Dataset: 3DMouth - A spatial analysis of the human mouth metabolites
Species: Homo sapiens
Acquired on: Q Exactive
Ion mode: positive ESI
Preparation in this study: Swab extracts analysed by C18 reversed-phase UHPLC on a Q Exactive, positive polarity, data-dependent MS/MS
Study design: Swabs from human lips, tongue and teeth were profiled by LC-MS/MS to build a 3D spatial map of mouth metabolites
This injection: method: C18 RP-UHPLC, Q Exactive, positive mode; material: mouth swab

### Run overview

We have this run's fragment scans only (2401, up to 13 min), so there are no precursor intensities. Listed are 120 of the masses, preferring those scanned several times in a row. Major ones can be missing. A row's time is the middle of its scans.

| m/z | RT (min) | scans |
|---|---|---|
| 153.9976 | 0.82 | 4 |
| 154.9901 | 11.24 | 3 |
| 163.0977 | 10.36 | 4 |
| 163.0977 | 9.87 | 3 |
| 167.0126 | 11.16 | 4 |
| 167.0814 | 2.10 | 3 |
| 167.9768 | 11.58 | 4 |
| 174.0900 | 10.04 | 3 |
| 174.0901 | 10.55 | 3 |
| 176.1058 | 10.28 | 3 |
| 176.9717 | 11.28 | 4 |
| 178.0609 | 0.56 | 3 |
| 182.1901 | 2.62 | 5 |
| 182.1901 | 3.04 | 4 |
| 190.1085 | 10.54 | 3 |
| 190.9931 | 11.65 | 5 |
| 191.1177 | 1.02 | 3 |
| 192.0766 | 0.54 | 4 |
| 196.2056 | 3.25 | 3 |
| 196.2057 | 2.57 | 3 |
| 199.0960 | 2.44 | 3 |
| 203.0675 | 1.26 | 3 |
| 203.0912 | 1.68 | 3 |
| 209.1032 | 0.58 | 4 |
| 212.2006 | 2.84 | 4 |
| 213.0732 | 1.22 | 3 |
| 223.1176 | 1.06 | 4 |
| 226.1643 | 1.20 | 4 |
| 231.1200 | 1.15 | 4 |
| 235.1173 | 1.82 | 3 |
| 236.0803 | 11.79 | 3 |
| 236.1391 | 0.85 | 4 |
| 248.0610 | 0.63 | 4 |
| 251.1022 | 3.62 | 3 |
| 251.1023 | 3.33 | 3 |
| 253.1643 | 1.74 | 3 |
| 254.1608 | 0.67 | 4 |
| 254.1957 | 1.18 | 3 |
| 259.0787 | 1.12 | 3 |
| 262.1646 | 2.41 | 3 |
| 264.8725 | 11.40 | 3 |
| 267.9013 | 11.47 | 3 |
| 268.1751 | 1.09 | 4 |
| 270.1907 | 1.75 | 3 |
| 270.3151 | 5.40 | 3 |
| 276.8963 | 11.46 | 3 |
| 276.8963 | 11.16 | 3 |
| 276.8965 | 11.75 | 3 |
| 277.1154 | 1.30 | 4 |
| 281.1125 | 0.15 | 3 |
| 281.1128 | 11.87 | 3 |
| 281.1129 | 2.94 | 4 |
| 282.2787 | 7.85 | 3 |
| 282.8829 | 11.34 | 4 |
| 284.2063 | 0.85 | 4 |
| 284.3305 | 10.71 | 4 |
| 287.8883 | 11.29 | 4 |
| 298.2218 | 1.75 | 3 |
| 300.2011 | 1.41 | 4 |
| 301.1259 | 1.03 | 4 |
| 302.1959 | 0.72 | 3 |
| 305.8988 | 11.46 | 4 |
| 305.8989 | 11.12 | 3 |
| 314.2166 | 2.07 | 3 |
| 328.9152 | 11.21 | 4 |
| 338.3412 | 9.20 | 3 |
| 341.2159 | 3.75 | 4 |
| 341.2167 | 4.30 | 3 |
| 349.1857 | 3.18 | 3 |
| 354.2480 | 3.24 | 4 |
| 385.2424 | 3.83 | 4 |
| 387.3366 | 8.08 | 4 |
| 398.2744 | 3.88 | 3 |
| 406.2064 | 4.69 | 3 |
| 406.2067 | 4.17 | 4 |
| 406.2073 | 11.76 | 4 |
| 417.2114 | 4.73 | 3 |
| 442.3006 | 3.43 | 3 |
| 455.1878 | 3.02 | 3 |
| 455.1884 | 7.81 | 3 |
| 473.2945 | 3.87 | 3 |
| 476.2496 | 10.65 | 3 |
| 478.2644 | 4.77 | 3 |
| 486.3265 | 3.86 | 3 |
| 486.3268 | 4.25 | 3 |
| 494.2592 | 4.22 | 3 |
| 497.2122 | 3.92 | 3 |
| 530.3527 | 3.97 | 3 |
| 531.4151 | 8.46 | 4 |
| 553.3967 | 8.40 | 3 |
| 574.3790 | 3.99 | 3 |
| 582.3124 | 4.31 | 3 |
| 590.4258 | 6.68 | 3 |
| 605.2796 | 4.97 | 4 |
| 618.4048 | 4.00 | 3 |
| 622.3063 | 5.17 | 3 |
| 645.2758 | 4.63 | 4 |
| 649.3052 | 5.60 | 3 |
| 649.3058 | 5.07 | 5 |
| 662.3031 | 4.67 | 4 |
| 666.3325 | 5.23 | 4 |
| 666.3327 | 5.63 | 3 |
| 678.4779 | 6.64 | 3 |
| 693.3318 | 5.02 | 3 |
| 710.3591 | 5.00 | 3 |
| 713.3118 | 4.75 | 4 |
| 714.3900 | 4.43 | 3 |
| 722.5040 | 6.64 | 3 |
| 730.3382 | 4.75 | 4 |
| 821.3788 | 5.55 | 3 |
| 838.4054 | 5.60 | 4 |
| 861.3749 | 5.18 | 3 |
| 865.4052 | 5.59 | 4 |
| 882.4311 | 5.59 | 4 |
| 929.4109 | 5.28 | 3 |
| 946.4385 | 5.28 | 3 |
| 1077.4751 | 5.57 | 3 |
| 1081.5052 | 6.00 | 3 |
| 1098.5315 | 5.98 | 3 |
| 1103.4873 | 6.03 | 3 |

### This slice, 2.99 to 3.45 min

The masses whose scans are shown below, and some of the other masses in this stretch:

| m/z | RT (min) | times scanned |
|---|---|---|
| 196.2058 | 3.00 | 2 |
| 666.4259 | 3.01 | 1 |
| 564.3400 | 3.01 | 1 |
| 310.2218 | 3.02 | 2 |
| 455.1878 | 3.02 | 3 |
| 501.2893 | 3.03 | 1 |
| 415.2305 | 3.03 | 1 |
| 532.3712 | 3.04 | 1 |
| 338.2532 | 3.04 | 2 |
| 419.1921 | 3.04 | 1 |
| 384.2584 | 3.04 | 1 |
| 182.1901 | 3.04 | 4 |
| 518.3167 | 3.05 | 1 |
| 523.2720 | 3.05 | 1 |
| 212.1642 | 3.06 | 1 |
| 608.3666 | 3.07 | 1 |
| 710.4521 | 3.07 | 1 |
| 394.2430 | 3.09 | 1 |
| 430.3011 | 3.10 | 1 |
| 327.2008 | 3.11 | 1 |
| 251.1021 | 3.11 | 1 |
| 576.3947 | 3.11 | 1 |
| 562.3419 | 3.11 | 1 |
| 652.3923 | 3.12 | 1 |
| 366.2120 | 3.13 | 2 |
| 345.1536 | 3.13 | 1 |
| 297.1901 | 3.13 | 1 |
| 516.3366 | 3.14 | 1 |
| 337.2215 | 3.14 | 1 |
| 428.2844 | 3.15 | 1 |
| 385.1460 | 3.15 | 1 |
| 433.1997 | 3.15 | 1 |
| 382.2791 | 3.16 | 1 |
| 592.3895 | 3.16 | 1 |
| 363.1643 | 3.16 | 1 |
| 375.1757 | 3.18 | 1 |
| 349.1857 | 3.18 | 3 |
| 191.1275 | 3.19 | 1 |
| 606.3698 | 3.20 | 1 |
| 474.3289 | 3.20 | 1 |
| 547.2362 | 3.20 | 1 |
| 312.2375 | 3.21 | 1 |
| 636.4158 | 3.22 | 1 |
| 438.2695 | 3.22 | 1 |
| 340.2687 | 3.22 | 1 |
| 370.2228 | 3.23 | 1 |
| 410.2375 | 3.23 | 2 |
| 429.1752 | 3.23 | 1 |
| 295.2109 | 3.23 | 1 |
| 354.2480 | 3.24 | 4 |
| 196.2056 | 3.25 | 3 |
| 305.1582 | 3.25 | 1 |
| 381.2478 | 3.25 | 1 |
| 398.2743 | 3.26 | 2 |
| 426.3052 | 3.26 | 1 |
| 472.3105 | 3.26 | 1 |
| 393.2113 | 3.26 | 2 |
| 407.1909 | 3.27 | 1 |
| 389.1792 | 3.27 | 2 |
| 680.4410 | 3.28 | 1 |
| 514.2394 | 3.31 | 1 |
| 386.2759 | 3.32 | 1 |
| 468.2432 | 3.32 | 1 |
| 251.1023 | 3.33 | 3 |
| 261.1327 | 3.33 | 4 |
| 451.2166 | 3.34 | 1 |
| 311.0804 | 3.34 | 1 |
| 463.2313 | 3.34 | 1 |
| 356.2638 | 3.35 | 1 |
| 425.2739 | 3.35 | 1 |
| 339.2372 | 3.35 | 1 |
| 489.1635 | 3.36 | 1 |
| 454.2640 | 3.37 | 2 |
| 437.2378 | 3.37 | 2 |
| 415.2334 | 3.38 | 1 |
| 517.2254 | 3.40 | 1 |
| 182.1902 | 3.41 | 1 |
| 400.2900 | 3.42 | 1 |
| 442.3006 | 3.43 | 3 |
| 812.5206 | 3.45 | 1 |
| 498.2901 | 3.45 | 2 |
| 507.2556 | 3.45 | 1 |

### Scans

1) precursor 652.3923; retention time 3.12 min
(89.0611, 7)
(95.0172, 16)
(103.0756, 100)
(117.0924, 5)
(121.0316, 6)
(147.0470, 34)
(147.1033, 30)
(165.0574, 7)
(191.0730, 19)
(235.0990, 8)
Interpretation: Best ion formula, uncertain: C28H62NO13S+.
Peaks:
- 191.0730 C8H15O3S+
- 165.0574 C6H13O3S+
- 147.1033 C7H15O3+
- 147.0470 C6H11O2S+
- 121.0316 C4H9O2S+
- 117.0924 C6H13O2+
- 103.0756 C5H11O2+
- 95.0172 C2H7O2S+
- 89.0611 C4H9O2+

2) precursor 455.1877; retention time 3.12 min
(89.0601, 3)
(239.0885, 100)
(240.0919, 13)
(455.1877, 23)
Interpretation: [2M+Na]+ of C10H16O5, probably Lactone G (AA-DEG), O=C1CCCCC(=O)OCCOCCO1. Another ion of the same compound would help confirm this.

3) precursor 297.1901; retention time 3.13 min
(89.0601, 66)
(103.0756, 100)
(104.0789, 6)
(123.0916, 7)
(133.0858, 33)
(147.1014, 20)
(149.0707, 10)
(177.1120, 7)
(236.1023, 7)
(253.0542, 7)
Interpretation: Likely formula C13H28O7 ([M+H]+, ion C13H29O7+). Likely class: Organooxygen compounds.
Peaks:
- 177.1120 C8H17O4+
- 147.1014 C7H15O3+
- 103.0756 C5H11O2+
- 89.0601 C4H9O2+
Ranked candidates for C13H28O7 [M+H]+:
- 0.56 hexaethylene glycol monomethyl ether, COCCOCCOCCOCCOCCOCCO
- 0.44 other

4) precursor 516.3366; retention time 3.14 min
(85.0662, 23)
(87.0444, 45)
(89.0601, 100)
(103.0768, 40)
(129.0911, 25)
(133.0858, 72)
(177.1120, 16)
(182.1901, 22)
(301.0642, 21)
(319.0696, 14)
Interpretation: Composition C23H50NO11+; not identified further. Likely class: Organooxygen compounds.
Peaks:
- 182.1901 C12H24N+
- 177.1120 C8H17O4+
- 129.0911 C7H13O2+
- 103.0768 C5H11O2+
- 89.0601 C4H9O2+
- 87.0444 C4H7O2+
- 85.0662 C5H9O+

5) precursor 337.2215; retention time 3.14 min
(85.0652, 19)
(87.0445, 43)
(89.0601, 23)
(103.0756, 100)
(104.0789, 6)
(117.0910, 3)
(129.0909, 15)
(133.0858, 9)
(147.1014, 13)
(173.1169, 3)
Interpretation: Likely formula C16H32O7 ([M+H]+, ion C16H33O7+). Likely class: Organooxygen compounds.
Peaks:
- 147.1014 C7H15O3+
- 129.0909 C7H13O2+
- 103.0756 C5H11O2+
- 89.0601 C4H9O2+
- 87.0445 C4H7O2+
- 85.0652 C5H9O+
Ranked candidates for C16H32O7 [M+H]+:
- 0.45 C=CCOCCOCCOCCOCCOCCOCCOC
- 0.55 other

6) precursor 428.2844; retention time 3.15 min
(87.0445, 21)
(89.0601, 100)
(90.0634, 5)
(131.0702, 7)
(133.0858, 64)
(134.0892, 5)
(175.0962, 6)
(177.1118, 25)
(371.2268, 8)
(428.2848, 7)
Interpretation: Likely formula C19H38O9 ([M+NH4]+, ion C19H42NO9+).
Peaks:
- 428.2848 C19H42NO9+ precursor
- 371.2268 C16H35O9+ (loss of C3H7N)
- 177.1118 C8H17O4+
- 175.0962 C8H15O4+
- 131.0702 C6H11O3+
- 89.0601 C4H9O2+
- 87.0445 C4H7O2+

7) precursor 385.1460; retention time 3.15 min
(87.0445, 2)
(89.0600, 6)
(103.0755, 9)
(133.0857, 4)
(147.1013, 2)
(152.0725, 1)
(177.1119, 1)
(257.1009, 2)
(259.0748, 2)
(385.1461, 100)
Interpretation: Best ion formula, uncertain: C16H26NaO9+. Another ion of the same compound would help confirm this.
Peaks:
- 385.1461 C16H26NaO9+ precursor
- 177.1119 C8H17O4+
- 147.1013 C7H15O3+
- 103.0755 C5H11O2+
- 89.0600 C4H9O2+
- 87.0445 C4H7O2+

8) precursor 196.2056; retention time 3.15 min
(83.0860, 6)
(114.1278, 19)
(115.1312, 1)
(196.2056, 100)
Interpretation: [M+H]+ of C13H25N, probably N,N-Dicyclohexylmethylamine, CN(C1CCCCC1)C1CCCCC1. Likely class: Organonitrogen compounds.
Peaks:
- 196.2056 C13H26N+ precursor
- 114.1278 C7H16N+ (*N(C)C1CCCCC1)
- 83.0860 C6H11+ (*C1CCCCC1)
Ranked candidates for C13H25N [M+H]+:
- 0.88 N,N-Dicyclohexylmethylamine, CN(C1CCCCC1)C1CCCCC1
- 0.05 N-hept-6-enylcyclohexanamine, C=CCCCCCNC1CCCCC1
- 0.07 other

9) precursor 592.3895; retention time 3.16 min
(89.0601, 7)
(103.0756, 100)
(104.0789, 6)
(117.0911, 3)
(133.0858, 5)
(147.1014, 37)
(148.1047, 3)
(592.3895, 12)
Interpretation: [M+NH4]+ of C26H54O13; best candidate, uncertain: COCCOCCOCCOCCOCCOCCOCCOCCOCCOCCOCCOCCOC. Likely class: Organooxygen compounds.
Peaks:
- 592.3895 C26H58NO13+ precursor
- 147.1014 C7H15O3+
- 103.0756 C5H11O2+
- 89.0601 C4H9O2+
Ranked candidates for C26H54O13 [M+NH4]+:
- 0.58 COCCOCCOCCOCCOCCOCCOCCOCCOCCOCCOCCOCCOC
- 0.42 other

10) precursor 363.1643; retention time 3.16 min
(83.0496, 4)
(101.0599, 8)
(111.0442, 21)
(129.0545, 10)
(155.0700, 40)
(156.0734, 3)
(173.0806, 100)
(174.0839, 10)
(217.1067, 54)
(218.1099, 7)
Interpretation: [M+H]+ of C16H26O9; best candidate, uncertain: O=C(O)CCCCC(=O)OCCOCCOC(=O)CCCCC(=O)O. Likely class: Carboxylic acids and derivatives.
Peaks:
- 217.1067 C10H17O5+
- 173.0806 C8H13O4+
- 129.0545 C6H9O3+
- 111.0442 C6H7O2+
- 101.0599 C5H9O2+
- 83.0496 C5H7O+
Ranked candidates for C16H26O9 [M+H]+:
- 0.57 O=C(O)CCCCC(=O)OCCOCCOC(=O)CCCCC(=O)O
- 0.43 other

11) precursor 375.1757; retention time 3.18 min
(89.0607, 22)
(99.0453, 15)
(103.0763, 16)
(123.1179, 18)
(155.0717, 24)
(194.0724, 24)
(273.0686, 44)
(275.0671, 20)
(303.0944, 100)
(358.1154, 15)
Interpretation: Elutes with scan 5, and the two masses fit one molecule, C16H32O7, as [M+H]+ there and [M+K]+ here. The ion is then C16H32KO7+.

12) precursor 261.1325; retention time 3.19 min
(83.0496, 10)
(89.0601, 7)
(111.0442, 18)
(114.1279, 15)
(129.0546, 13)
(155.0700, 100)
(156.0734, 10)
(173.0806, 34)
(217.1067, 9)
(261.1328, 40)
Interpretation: Best ion formula, uncertain: C12H21O6+. May be an in-source fragment.
Peaks:
- 261.1328 C12H21O6+ precursor
- 217.1067 C10H17O5+ (loss of C2H4O)
- 173.0806 C8H13O4+ (loss of C4H8O2)
- 129.0546 C6H9O3+
- 111.0442 C6H7O2+
- 89.0601 C4H9O2+
- 83.0496 C5H7O+

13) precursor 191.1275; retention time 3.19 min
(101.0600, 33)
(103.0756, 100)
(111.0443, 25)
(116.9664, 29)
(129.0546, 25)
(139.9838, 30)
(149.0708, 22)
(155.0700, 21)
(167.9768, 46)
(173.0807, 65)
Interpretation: Composition C9H19O4+; not identified further. Some main peaks are unassigned, so the spectrum may be mixed.

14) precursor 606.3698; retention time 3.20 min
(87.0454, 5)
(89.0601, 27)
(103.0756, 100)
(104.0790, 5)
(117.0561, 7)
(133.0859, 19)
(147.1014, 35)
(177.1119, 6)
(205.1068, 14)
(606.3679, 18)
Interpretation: Likely formula C26H52O14 ([M+NH4]+, ion C26H56NO14+). Likely class: Carboxylic acids and derivatives.
Peaks:
- 606.3679 C26H56NO14+ precursor
- 205.1068 C9H17O5+
- 177.1119 C8H17O4+
- 147.1014 C7H15O3+
- 117.0561 C5H9O3+
- 103.0756 C5H11O2+
- 89.0601 C4H9O2+
- 87.0454 C4H7O2+

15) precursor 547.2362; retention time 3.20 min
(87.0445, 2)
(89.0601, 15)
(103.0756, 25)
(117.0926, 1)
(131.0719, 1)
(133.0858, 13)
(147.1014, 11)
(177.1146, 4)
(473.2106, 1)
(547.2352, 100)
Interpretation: Likely formula C23H40O13 ([M+Na]+, ion C23H40NaO13+). Another ion of the same compound would help confirm this.
Peaks:
- 547.2352 C23H40NaO13+ precursor
- 177.1146 C8H17O4+
- 147.1014 C7H15O3+
- 131.0719 C6H11O3+
- 117.0926 C6H13O2+
- 103.0756 C5H11O2+
- 89.0601 C4H9O2+
- 87.0445 C4H7O2+

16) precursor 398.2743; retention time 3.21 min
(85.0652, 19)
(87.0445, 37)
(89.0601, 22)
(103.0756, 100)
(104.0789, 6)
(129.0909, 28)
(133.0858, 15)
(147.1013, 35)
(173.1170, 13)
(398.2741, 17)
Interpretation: [M+NH4]+ of C18H36O8; best candidate, uncertain: C=CCOCCOCCOCCOCCOCCOCCOCCOC. Likely class: Organooxygen compounds.
Peaks:
- 398.2741 C18H40NO8+ precursor
- 173.1170 C9H17O3+
- 147.1013 C7H15O3+
- 129.0909 C7H13O2+
- 103.0756 C5H11O2+
- 89.0601 C4H9O2+
- 87.0445 C4H7O2+
- 85.0652 C5H9O+
Ranked candidates for C18H36O8 [M+NH4]+:
- 0.69 C=CCOCCOCCOCCOCCOCCOCCOCCOC
- 0.31 other

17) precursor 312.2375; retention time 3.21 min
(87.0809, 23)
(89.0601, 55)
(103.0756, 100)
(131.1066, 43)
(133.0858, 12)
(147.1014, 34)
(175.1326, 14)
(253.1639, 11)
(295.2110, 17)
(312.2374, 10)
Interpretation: Likely formula C14H30O6 ([M+NH4]+, ion C14H34NO6+). Likely class: Organooxygen compounds.
Peaks:
- 312.2374 C14H34NO6+ precursor
- 295.2110 C14H31O6+ (loss of NH3)
- 253.1639 C11H25O6+ (loss of C3H9N)
- 147.1014 C7H15O3+
- 131.1066 C7H15O2+
- 103.0756 C5H11O2+
- 89.0601 C4H9O2+
- 87.0809 C5H11O+
Ranked candidates for C14H30O6 [M+NH4]+:
- 0.26 CCCOCCOCCOCCOCCOCCOC
- 0.06 COCCOCCOCCOCCOCCOC(C)C
- 0.68 other

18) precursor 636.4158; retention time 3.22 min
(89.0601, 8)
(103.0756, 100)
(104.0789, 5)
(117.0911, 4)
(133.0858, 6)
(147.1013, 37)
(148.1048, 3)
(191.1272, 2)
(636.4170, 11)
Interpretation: Likely formula C28H58O14 ([M+NH4]+, ion C28H62NO14+). Likely class: Organooxygen compounds.
Peaks:
- 636.4170 C28H62NO14+ precursor
- 147.1013 C7H15O3+
- 117.0911 C6H13O2+
- 103.0756 C5H11O2+
- 89.0601 C4H9O2+
Ranked candidates for C28H58O14 [M+NH4]+:
- 0.49 COCCOCCOCCOCCOCCOCCOCCOCCOCCOCCOCCOCCOCCOC
- 0.51 other

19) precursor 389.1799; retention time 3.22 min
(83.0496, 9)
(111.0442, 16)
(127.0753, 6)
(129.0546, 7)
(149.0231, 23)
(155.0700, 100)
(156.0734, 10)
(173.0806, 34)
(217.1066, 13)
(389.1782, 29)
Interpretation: [M+H]+ of C18H28O9; best candidate, uncertain: 1,4,7,14,17-pentaoxacyclotricosane-8,13,18,23-tetrone, O=C1CCCCC(=O)OCCOC(=O)CCCCC(=O)OCCOCCO1.
Peaks:
- 389.1782 C18H29O9+ precursor
- 217.1066 C10H17O5+
- 173.0806 C8H13O4+
- 149.0231 C8H5O3+
- 129.0546 C6H9O3+
- 127.0753 C7H11O2+
- 111.0442 C6H7O2+
- 83.0496 C5H7O+
Ranked candidates for C18H28O9 [M+H]+:
- 0.65 1,4,7,14,17-pentaoxacyclotricosane-8,13,18,23-tetrone, O=C1CCCCC(=O)OCCOC(=O)CCCCC(=O)OCCOCCO1
- 0.35 other

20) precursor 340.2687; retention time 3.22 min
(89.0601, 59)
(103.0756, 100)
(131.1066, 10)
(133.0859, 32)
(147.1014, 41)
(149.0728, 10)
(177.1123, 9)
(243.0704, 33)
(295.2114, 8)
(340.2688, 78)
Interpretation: Likely formula C16H34O6 ([M+NH4]+, ion C16H38NO6+).
Peaks:
- 340.2688 C16H38NO6+ precursor
- 295.2114 C14H31O6+ (loss of C2H7N)
- 177.1123 C8H17O4+
- 147.1014 C7H15O3+
- 131.1066 C7H15O2+
- 103.0756 C5H11O2+
- 89.0601 C4H9O2+
Ranked candidates for C16H34O6 [M+NH4]+:
- 0.14 CCCCCOCCOCCOCCOCCOCCOC
- 0.05 CC(C)OCCOCCOCCOCCOCCOC(C)C
- 0.04 CCC(C)COCCOCCOCCOCCOCCOC
- 0.77 other

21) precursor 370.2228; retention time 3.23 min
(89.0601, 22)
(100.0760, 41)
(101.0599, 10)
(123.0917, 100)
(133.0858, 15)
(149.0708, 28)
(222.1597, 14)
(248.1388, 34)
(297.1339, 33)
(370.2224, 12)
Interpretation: Likely formula C20H27N5O2 ([M+H]+, ion C20H28N5O2+).
Peaks:
- 370.2224 C20H28N5O2+ precursor
- 297.1339 C16H17N4O2+ (loss of C4H11N)
- 248.1388 C13H18N3O2+
- 222.1597 C12H20N3O+
- 149.0708 C8H9N2O+
- 123.0917 C7H11N2+
- 101.0599 C5H9O2+
- 100.0760 C5H10NO+

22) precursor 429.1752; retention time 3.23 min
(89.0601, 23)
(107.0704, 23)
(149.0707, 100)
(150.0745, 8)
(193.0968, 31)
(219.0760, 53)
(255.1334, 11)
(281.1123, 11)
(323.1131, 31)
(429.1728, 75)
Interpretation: Likely formula C18H30O10 ([M+Na]+, ion C18H30NaO10+). Likely class: Carboxylic acids and derivatives. Another ion of the same compound would help confirm this.
Peaks:
- 429.1728 C18H30NaO10+ precursor
- 107.0704 C4H11O3+
- 89.0601 C4H9O2+

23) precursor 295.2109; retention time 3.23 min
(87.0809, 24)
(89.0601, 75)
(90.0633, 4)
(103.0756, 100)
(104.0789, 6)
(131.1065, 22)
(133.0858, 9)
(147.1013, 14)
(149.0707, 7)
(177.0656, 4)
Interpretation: Appears at about the same time as scan 17, and the two masses fit one molecule, C14H30O6, as [M+NH4]+ there and [M+H]+ here. That would make the ion C14H31O6+.
Peaks:
- 147.1013 C7H15O3+
- 131.1065 C7H15O2+
- 103.0756 C5H11O2+
- 89.0601 C4H9O2+
- 87.0809 C5H11O+
Ranked candidates for C14H30O6 [M+H]+:
- 0.21 CCCOCCOCCOCCOCCOCCOC
- 0.06 COCCOCCOCCOCCOCCOC(C)C
- 0.73 other

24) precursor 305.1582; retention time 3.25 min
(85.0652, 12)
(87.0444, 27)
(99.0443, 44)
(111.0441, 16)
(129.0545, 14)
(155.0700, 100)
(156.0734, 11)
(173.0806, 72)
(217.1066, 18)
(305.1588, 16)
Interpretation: Best ion formula, uncertain: C14H25O7+.
Peaks:
- 305.1588 C14H25O7+ precursor
- 217.1066 C10H17O5+ (loss of C4H8O2)
- 173.0806 C8H13O4+
- 129.0545 C6H9O3+
- 111.0441 C6H7O2+
- 99.0443 C5H7O2+
- 87.0444 C4H7O2+
- 85.0652 C5H9O+
Ranked candidates for C14H24O7 [M+H]+:
- 0.20 1,4,7,10,13-pentaoxacyclononadecane-14,19-dione, O=C1CCCCC(=O)OCCOCCOCCOCCO1
- 0.80 other

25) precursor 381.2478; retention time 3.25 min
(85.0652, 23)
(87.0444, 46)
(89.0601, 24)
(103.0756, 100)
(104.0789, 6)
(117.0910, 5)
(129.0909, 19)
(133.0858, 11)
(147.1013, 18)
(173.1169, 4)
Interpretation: Comes out with scan 16, and the two masses fit one molecule, C18H36O8, as [M+NH4]+ there and [M+H]+ here. So this ion is probably C18H37O8+.
Peaks:
- 173.1169 C9H17O3+
- 147.1013 C7H15O3+
- 129.0909 C7H13O2+
- 117.0910 C6H13O2+
- 103.0756 C5H11O2+
- 89.0601 C4H9O2+
- 87.0444 C4H7O2+
- 85.0652 C5H9O+
Ranked candidates for C18H36O8 [M+H]+:
- 0.43 C=CCOCCOCCOCCOCCOCCOCCOCCOC
- 0.03 C=C(C)OCCOCCOCCOCCOCCOCCOCCOC (in silico)
- 0.54 other

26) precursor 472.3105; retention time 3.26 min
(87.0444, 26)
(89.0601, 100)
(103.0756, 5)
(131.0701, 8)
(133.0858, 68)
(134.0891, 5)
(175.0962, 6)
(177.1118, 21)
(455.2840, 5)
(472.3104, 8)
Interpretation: Likely formula C21H42O10 ([M+NH4]+, ion C21H46NO10+). Likely class: Organooxygen compounds.
Peaks:
- 472.3104 C21H46NO10+ precursor
- 455.2840 C21H43O10+ (loss of NH3)
- 177.1118 C8H17O4+
- 175.0962 C8H15O4+
- 131.0701 C6H11O3+
- 103.0756 C5H11O2+
- 89.0601 C4H9O2+
- 87.0444 C4H7O2+
Ranked candidates for C21H42O10 [M+NH4]+:
- 0.08 C=C(C)OCCOCCOCCOCCOCCOCCOCCOCCOCCO (in silico)
- 0.04 CC1(C)OCCOCCOCCOCCOCCOCCOCCOCCOCCO1 (in silico)
- 0.88 other

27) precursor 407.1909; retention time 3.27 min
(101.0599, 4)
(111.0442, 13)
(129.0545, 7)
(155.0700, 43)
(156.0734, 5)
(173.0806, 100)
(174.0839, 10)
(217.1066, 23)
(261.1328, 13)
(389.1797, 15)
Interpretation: Comes out with scan 22, and together they fit one molecule, C18H30O10, as [M+Na]+ there and [M+H]+ here. That would make the ion C18H31O10+.
Peaks:
- 389.1797 C18H29O9+ (loss of H2O)
- 261.1328 C12H21O6+
- 217.1066 C10H17O5+
- 173.0806 C8H13O4+
- 129.0545 C6H9O3+
- 111.0442 C6H7O2+
- 101.0599 C5H9O2+

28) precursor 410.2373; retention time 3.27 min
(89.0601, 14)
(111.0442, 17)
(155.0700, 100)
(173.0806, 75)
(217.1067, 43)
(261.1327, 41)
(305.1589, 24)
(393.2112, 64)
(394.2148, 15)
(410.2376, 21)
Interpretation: Likely formula C18H32O9 ([M+NH4]+, ion C18H36NO9+).
Peaks:
- 410.2376 C18H36NO9+ precursor
- 393.2112 C18H33O9+ (loss of NH3)
- 305.1589 C14H25O7+
- 261.1327 C12H21O6+
- 217.1067 C10H17O5+
- 173.0806 C8H13O4+
- 111.0442 C6H7O2+
- 89.0601 C4H9O2+
Ranked candidates for C18H32O9 [M+NH4]+:
- 0.12 O=C1CCCCC(=O)OCCOCCOCCOCCOCCOCCO1 (in silico)
- 0.88 other

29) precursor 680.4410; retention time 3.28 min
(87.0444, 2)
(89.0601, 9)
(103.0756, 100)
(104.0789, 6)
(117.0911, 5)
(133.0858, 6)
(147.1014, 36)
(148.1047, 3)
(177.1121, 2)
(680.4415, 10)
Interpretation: [M+NH4]+ of C30H62O15; best candidate, uncertain: COCCOCCOCCOCCOCCOCCOCCOCCOCCOCCOCCOCCOCCOCCOC. Likely class: Organooxygen compounds.
Peaks:
- 680.4415 C30H66NO15+ precursor
- 147.1014 C7H15O3+
- 117.0911 C6H13O2+
- 103.0756 C5H11O2+
- 89.0601 C4H9O2+
Ranked candidates for C30H62O15 [M+NH4]+:
- 0.60 COCCOCCOCCOCCOCCOCCOCCOCCOCCOCCOCCOCCOCCOCCOC
- 0.40 other

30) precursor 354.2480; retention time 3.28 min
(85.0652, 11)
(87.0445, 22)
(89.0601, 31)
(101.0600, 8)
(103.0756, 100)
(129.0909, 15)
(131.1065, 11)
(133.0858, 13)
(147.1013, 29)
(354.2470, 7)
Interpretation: Likely formula C16H32O7 ([M+NH4]+, ion C16H36NO7+). Likely class: Organooxygen compounds.
Peaks:
- 354.2470 C16H36NO7+ precursor
- 147.1013 C7H15O3+
- 131.1065 C7H15O2+
- 129.0909 C7H13O2+
- 103.0756 C5H11O2+
- 101.0600 C5H9O2+
- 89.0601 C4H9O2+
- 87.0445 C4H7O2+
- 85.0652 C5H9O+

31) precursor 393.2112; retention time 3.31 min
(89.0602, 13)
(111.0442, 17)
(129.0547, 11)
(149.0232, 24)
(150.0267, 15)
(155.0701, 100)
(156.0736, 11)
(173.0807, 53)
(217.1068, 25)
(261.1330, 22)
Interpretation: Appears at about the same time as scan 28, and together they fit one molecule, C18H32O9, as [M+NH4]+ there and [M+H]+ here. That would make the ion C18H33O9+.
Peaks:
- 261.1330 C12H21O6+
- 217.1068 C10H17O5+
- 173.0807 C8H13O4+
- 149.0232 C8H5O3+
- 129.0547 C6H9O3+
- 111.0442 C6H7O2+
- 89.0602 C4H9O2+

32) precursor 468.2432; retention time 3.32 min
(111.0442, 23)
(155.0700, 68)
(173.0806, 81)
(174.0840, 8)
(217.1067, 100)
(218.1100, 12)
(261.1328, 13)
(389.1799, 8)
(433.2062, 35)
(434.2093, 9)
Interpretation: Likely formula C20H34O11 ([M+NH4]+, ion C20H38NO11+). Likely class: Carboxylic acids and derivatives.
Peaks:
- 433.2062 C20H33O10+ (loss of H2O + NH3)
- 389.1799 C18H29O9+
- 261.1328 C12H21O6+
- 217.1067 C10H17O5+
- 173.0806 C8H13O4+
- 111.0442 C6H7O2+
Ranked candidates for C20H34O11 [M+NH4]+:
- 0.07 O=C(O)CCCCC(=O)OCCOCCOCCOCCOC(=O)CCCCC(=O)O
- 0.05 O=C(CCCCC(=O)OCCOCCOC(=O)CCCCC(=O)OCCO)OCCO (in silico)
- 0.88 other

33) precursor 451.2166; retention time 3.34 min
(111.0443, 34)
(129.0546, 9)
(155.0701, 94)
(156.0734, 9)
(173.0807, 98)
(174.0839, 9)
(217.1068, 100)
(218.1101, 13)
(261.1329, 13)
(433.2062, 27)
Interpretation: Comes out with scan 32, and together they fit one molecule, C20H34O11, as [M+NH4]+ there and [M+H]+ here. The ion is then C20H35O11+.
Peaks:
- 433.2062 C20H33O10+ (loss of H2O)
- 261.1329 C12H21O6+
- 217.1068 C10H17O5+
- 173.0807 C8H13O4+
- 129.0546 C6H9O3+
- 111.0443 C6H7O2+
Ranked candidates for C20H34O11 [M+H]+:
- 0.08 O=C(O)CCCCC(=O)OCCOCCOC(=O)CCCCC(=O)OCCOCCO (in silico)
- 0.06 O=C(CCCCC(=O)OCCOCCOC(=O)CCCCC(=O)OCCO)OCCO (in silico)
- 0.86 other

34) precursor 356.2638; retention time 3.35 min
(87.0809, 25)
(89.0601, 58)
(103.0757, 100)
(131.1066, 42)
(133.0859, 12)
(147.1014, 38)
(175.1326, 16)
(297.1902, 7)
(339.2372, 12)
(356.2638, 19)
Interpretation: Likely formula C16H34O7 ([M+NH4]+, ion C16H38NO7+). Likely class: Organooxygen compounds.
Peaks:
- 356.2638 C16H38NO7+ precursor
- 339.2372 C16H35O7+ (loss of NH3)
- 297.1902 C13H29O7+ (loss of C3H9N)
- 175.1326 C9H19O3+
- 147.1014 C7H15O3+
- 131.1066 C7H15O2+
- 103.0757 C5H11O2+
- 89.0601 C4H9O2+
- 87.0809 C5H11O+
Ranked candidates for C16H34O7 [M+NH4]+:
- 0.26 CCCOCCOCCOCCOCCOCCOCCOC
- 0.12 COCCOCCOCCOCCOCCOCCOC(C)C
- 0.62 other

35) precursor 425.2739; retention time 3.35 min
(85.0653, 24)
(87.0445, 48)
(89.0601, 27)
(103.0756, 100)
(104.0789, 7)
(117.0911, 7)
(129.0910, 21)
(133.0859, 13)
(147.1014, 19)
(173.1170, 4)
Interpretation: Likely formula C20H40O9 ([M+H]+, ion C20H41O9+). Likely class: Organooxygen compounds.
Peaks:
- 173.1170 C9H17O3+
- 147.1014 C7H15O3+
- 129.0910 C7H13O2+
- 117.0911 C6H13O2+
- 103.0756 C5H11O2+
- 89.0601 C4H9O2+
- 87.0445 C4H7O2+
- 85.0653 C5H9O+
Ranked candidates for C20H40O9 [M+H]+:
- 0.47 C=CCOCCOCCOCCOCCOCCOCCOCCOCCOC
- 0.03 C=C(C)OCCOCCOCCOCCOCCOCCOCCOCCOC (in silico)
- 0.50 other

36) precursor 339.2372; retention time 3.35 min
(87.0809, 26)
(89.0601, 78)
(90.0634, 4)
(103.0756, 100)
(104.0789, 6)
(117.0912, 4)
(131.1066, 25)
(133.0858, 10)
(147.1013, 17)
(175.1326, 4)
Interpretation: Appears at about the same time as scan 34, and together they fit one molecule, C16H34O7, as [M+NH4]+ there and [M+H]+ here. So this ion is probably C16H35O7+.
Peaks:
- 175.1326 C9H19O3+
- 147.1013 C7H15O3+
- 131.1066 C7H15O2+
- 103.0756 C5H11O2+
- 89.0601 C4H9O2+
- 87.0809 C5H11O+

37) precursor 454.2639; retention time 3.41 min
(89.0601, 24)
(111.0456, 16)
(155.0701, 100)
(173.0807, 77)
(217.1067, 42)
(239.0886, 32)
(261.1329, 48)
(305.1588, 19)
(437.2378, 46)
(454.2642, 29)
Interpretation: Likely formula C20H36O10 ([M+NH4]+, ion C20H40NO10+). Likely class: Carboxylic acids and derivatives.
Peaks:
- 454.2642 C20H40NO10+ precursor
- 437.2378 C20H37O10+ (loss of NH3)
- 305.1588 C14H25O7+
- 261.1329 C12H21O6+
- 217.1067 C10H17O5+
- 173.0807 C8H13O4+
- 111.0456 C6H7O2+
- 89.0601 C4H9O2+
Ranked candidates for C20H36O10 [M+NH4]+:
- 0.15 O=C1CCCCC(=O)OCCOCCOCCOCCOCCOCCOCCO1 (in silico)
- 0.85 other

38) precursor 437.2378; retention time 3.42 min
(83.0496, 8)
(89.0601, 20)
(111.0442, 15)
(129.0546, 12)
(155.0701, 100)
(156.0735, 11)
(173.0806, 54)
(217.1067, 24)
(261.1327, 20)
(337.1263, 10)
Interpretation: Elutes with scan 37, and the two masses fit one molecule, C20H36O10, as [M+NH4]+ there and [M+H]+ here. So this ion is probably C20H37O10+.
Peaks:
- 261.1327 C12H21O6+
- 217.1067 C10H17O5+
- 173.0806 C8H13O4+
- 129.0546 C6H9O3+
- 111.0442 C6H7O2+
- 89.0601 C4H9O2+
- 83.0496 C5H7O+
Ranked candidates for C20H36O10 [M+H]+:
- 0.14 O=C1CCCCC(=O)OCCOCCOCCOCCOCCOCCOCCO1 (in silico)
- 0.86 other

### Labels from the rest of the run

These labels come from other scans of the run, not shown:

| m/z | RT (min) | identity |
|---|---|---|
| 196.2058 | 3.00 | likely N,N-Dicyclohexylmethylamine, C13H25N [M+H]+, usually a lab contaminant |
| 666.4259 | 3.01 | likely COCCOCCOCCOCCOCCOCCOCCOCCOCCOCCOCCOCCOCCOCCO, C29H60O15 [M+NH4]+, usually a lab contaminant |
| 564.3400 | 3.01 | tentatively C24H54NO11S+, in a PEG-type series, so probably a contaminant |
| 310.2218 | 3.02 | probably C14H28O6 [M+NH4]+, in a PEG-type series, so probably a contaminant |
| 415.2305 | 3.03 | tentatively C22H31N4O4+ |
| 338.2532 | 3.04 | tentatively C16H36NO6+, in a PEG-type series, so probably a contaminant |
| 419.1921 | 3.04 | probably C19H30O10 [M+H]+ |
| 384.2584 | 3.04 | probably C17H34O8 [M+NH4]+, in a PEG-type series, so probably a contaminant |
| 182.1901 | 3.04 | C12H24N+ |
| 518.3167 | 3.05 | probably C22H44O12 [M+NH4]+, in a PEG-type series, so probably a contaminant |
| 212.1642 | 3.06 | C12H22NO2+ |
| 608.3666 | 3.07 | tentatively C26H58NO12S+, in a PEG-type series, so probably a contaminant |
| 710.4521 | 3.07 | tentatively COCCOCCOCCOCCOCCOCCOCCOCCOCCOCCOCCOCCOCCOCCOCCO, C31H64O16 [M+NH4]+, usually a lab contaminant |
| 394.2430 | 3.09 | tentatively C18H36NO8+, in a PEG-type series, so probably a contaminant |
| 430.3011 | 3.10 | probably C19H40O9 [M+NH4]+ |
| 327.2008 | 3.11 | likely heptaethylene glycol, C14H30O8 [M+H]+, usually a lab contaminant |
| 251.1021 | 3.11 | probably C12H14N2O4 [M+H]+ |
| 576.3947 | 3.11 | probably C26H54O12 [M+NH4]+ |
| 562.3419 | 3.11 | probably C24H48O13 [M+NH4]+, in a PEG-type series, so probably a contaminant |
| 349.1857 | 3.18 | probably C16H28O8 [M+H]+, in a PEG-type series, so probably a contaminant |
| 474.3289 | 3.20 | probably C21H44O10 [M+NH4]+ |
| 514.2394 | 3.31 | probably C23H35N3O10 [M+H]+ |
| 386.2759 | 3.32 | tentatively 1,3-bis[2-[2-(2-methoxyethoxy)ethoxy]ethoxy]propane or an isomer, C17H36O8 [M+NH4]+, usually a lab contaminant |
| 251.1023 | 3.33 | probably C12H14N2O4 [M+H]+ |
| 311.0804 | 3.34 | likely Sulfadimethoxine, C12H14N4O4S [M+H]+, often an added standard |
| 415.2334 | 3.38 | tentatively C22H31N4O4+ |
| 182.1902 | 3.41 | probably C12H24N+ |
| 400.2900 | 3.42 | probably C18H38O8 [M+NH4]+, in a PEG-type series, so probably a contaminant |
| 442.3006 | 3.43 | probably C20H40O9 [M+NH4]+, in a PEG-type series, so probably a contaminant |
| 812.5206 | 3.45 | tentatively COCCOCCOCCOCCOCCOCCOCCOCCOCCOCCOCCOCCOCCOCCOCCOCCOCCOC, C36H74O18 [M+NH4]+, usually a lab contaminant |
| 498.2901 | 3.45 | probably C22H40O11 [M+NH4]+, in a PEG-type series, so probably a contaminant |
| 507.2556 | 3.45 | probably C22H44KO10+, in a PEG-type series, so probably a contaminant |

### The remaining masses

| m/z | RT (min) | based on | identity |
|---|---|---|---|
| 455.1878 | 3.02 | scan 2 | likely Lactone G (AA-DEG), C10H16O5 [2M+Na]+, usually a lab contaminant |
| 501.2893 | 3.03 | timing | probably [M+H]+ of the molecule that gives 518.3167 (C22H44O12), in a PEG-type series, so probably a contaminant |
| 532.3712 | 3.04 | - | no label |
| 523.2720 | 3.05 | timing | probably [M+Na]+ of the molecule that gives 518.3167 (C22H44O12), in a PEG-type series, so probably a contaminant |
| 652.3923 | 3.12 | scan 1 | tentatively C28H62NO13S+, in a PEG-type series, so probably a contaminant |
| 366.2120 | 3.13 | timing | probably [M+NH4]+ of the molecule that gives 349.1857 (C16H28O8), in a PEG-type series, so probably a contaminant |
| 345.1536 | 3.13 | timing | probably [M+H-H2O]+ of the molecule that gives 363.1643 (tentatively O=C(O)CCCCC(=O)OCCOCCOC(=O)CCCCC(=O)O), usually a lab contaminant |
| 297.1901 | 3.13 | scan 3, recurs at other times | probably C13H28O7 [M+H]+ (perhaps background, or a peak's tail) |
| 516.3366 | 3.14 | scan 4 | C23H50NO11+, in a PEG-type series, so probably a contaminant |
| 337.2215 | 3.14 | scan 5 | probably C16H32O7 [M+H]+, in a PEG-type series, so probably a contaminant |
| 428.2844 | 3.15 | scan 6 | probably C19H38O9 [M+NH4]+, in a PEG-type series, so probably a contaminant |
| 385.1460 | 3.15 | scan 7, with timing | probably [M+Na]+ of the molecule that gives 363.1643 (tentatively O=C(O)CCCCC(=O)OCCOCCOC(=O)CCCCC(=O)O), usually a lab contaminant |
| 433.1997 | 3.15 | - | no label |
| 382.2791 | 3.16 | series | probably an ethoxylated polymer, one of a series with steps of C2H4O |
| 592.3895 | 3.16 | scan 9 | tentatively COCCOCCOCCOCCOCCOCCOCCOCCOCCOCCOCCOCCOC, C26H54O13 [M+NH4]+, usually a lab contaminant |
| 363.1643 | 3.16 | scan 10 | tentatively O=C(O)CCCCC(=O)OCCOCCOC(=O)CCCCC(=O)O, C16H26O9 [M+H]+, usually a lab contaminant |
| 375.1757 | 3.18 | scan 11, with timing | probably [M+K]+ of the molecule that gives 337.2215 (C16H32O7), in a PEG-type series, so probably a contaminant |
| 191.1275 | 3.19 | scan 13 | probably C9H19O4+ (the spectrum may be mixed) |
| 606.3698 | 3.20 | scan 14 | probably C26H52O14 [M+NH4]+, in a PEG-type series, so probably a contaminant |
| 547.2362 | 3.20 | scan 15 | probably C23H40O13 [M+Na]+ |
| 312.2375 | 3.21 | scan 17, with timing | probably [M+NH4]+ of the molecule that gives 295.2109 (C14H30O6) |
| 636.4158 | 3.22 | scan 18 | probably C28H58O14 [M+NH4]+, in a PEG-type series, so probably a contaminant |
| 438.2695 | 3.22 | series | probably an ethoxylated polymer, one of a series with steps of C2H4O |
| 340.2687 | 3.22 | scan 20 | probably C16H34O6 [M+NH4]+ |
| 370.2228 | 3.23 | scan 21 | probably C20H27N5O2 [M+H]+ |
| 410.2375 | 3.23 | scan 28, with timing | probably [M+NH4]+ of the molecule that gives 393.2113 (C18H32O9), in a PEG-type series, so probably a contaminant |
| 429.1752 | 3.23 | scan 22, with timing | probably [M+Na]+ of the molecule that gives 407.1909 (C18H30O10) |
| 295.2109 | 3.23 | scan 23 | probably C14H30O6 [M+H]+ |
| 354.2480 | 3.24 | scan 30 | probably C16H32O7 [M+NH4]+, in a PEG-type series, so probably a contaminant |
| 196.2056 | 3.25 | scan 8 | likely N,N-Dicyclohexylmethylamine, C13H25N [M+H]+, usually a lab contaminant |
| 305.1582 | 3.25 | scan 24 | tentatively C14H25O7+, in a PEG-type series, so probably a contaminant |
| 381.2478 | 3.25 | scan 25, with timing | probably [M+H]+ of the molecule that gives 398.2743 (tentatively C=CCOCCOCCOCCOCCOCCOCCOCCOC), usually a lab contaminant |
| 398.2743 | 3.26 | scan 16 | tentatively C=CCOCCOCCOCCOCCOCCOCCOCCOC, C18H36O8 [M+NH4]+, usually a lab contaminant |
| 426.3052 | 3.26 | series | probably an ethoxylated polymer, one of a series with steps of C2H4O |
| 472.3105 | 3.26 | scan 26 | probably C21H42O10 [M+NH4]+, in a PEG-type series, so probably a contaminant |
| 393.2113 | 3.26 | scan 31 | probably C18H32O9 [M+H]+, in a PEG-type series, so probably a contaminant |
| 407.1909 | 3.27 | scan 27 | probably C18H30O10 [M+H]+ |
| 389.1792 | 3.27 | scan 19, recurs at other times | tentatively 1,4,7,14,17-pentaoxacyclotricosane-8,13,18,23-tetrone, C18H28O9 [M+H]+, usually a lab contaminant (perhaps background, or a peak's tail) |
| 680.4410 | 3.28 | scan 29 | tentatively COCCOCCOCCOCCOCCOCCOCCOCCOCCOCCOCCOCCOCCOCCOC, C30H62O15 [M+NH4]+, usually a lab contaminant |
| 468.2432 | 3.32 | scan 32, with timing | probably [M+NH4]+ of the molecule that gives 451.2166 (C20H34O11) |
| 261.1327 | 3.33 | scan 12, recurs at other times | tentatively C12H21O6+ (perhaps background, or a peak's tail) |
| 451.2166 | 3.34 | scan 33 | probably C20H34O11 [M+H]+ |
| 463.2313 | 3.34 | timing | probably [M+K]+ of the molecule that gives 425.2739 (C20H40O9), in a PEG-type series, so probably a contaminant |
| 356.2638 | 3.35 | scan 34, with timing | probably [M+NH4]+ of the molecule that gives 339.2372 (C16H34O7) |
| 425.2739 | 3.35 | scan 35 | probably C20H40O9 [M+H]+, in a PEG-type series, so probably a contaminant |
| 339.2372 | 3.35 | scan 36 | probably C16H34O7 [M+H]+ |
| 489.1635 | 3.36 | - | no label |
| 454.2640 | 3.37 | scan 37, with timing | probably [M+NH4]+ of the molecule that gives 437.2378 (C20H36O10), in a PEG-type series, so probably a contaminant |
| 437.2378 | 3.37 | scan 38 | probably C20H36O10 [M+H]+, in a PEG-type series, so probably a contaminant |
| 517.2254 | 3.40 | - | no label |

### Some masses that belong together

- At 3.05 min, 3 masses probably come from one molecule, C22H44O12, in a PEG-type series, so probably a contaminant: 518.3167 [M+NH4]+, 501.2893 [M+H]+ and 523.2720 [M+Na]+.
- At 3.14 min, 2 masses probably come from one molecule, C16H32O7, in a PEG-type series, so probably a contaminant: 337.2215 [M+H]+ and 375.1757 [M+K]+.
- At 3.16 min, 3 masses probably come from one molecule, tentatively O=C(O)CCCCC(=O)OCCOCCOC(=O)CCCCC(=O)O (C16H26O9), usually a lab contaminant: 363.1643 [M+H]+, 385.1460 [M+Na]+ and 345.1536 [M+H-H2O]+.
- At 3.18 min, 2 masses probably come from one molecule, C16H28O8, in a PEG-type series, so probably a contaminant: 349.1857 [M+H]+ and 366.2120 [M+NH4]+.
- At 3.23 min, 2 masses probably come from one molecule, C14H30O6: 295.2109 [M+H]+ and 312.2375 [M+NH4]+.
- At 3.26 min, 2 masses probably come from one molecule, tentatively C=CCOCCOCCOCCOCCOCCOCCOCCOC (C18H36O8), usually a lab contaminant: 398.2743 [M+NH4]+ and 381.2478 [M+H]+.
- At 3.26 min, 2 masses probably come from one molecule, C18H32O9, in a PEG-type series, so probably a contaminant: 393.2113 [M+H]+ and 410.2375 [M+NH4]+.
- At 3.27 min, 2 masses probably come from one molecule, C18H30O10: 407.1909 [M+H]+ and 429.1752 [M+Na]+.
- At 3.34 min, 2 masses probably come from one molecule, C20H34O11: 451.2166 [M+H]+ and 468.2432 [M+NH4]+.
- At 3.35 min, 2 masses probably come from one molecule, C20H40O9, in a PEG-type series, so probably a contaminant: 425.2739 [M+H]+ and 463.2313 [M+K]+.
- At 3.35 min, 2 masses probably come from one molecule, C16H34O7: 339.2372 [M+H]+ and 356.2638 [M+NH4]+.
- At 3.37 min, 2 masses probably come from one molecule, C20H36O10, in a PEG-type series, so probably a contaminant: 437.2378 [M+H]+ and 454.2640 [M+NH4]+.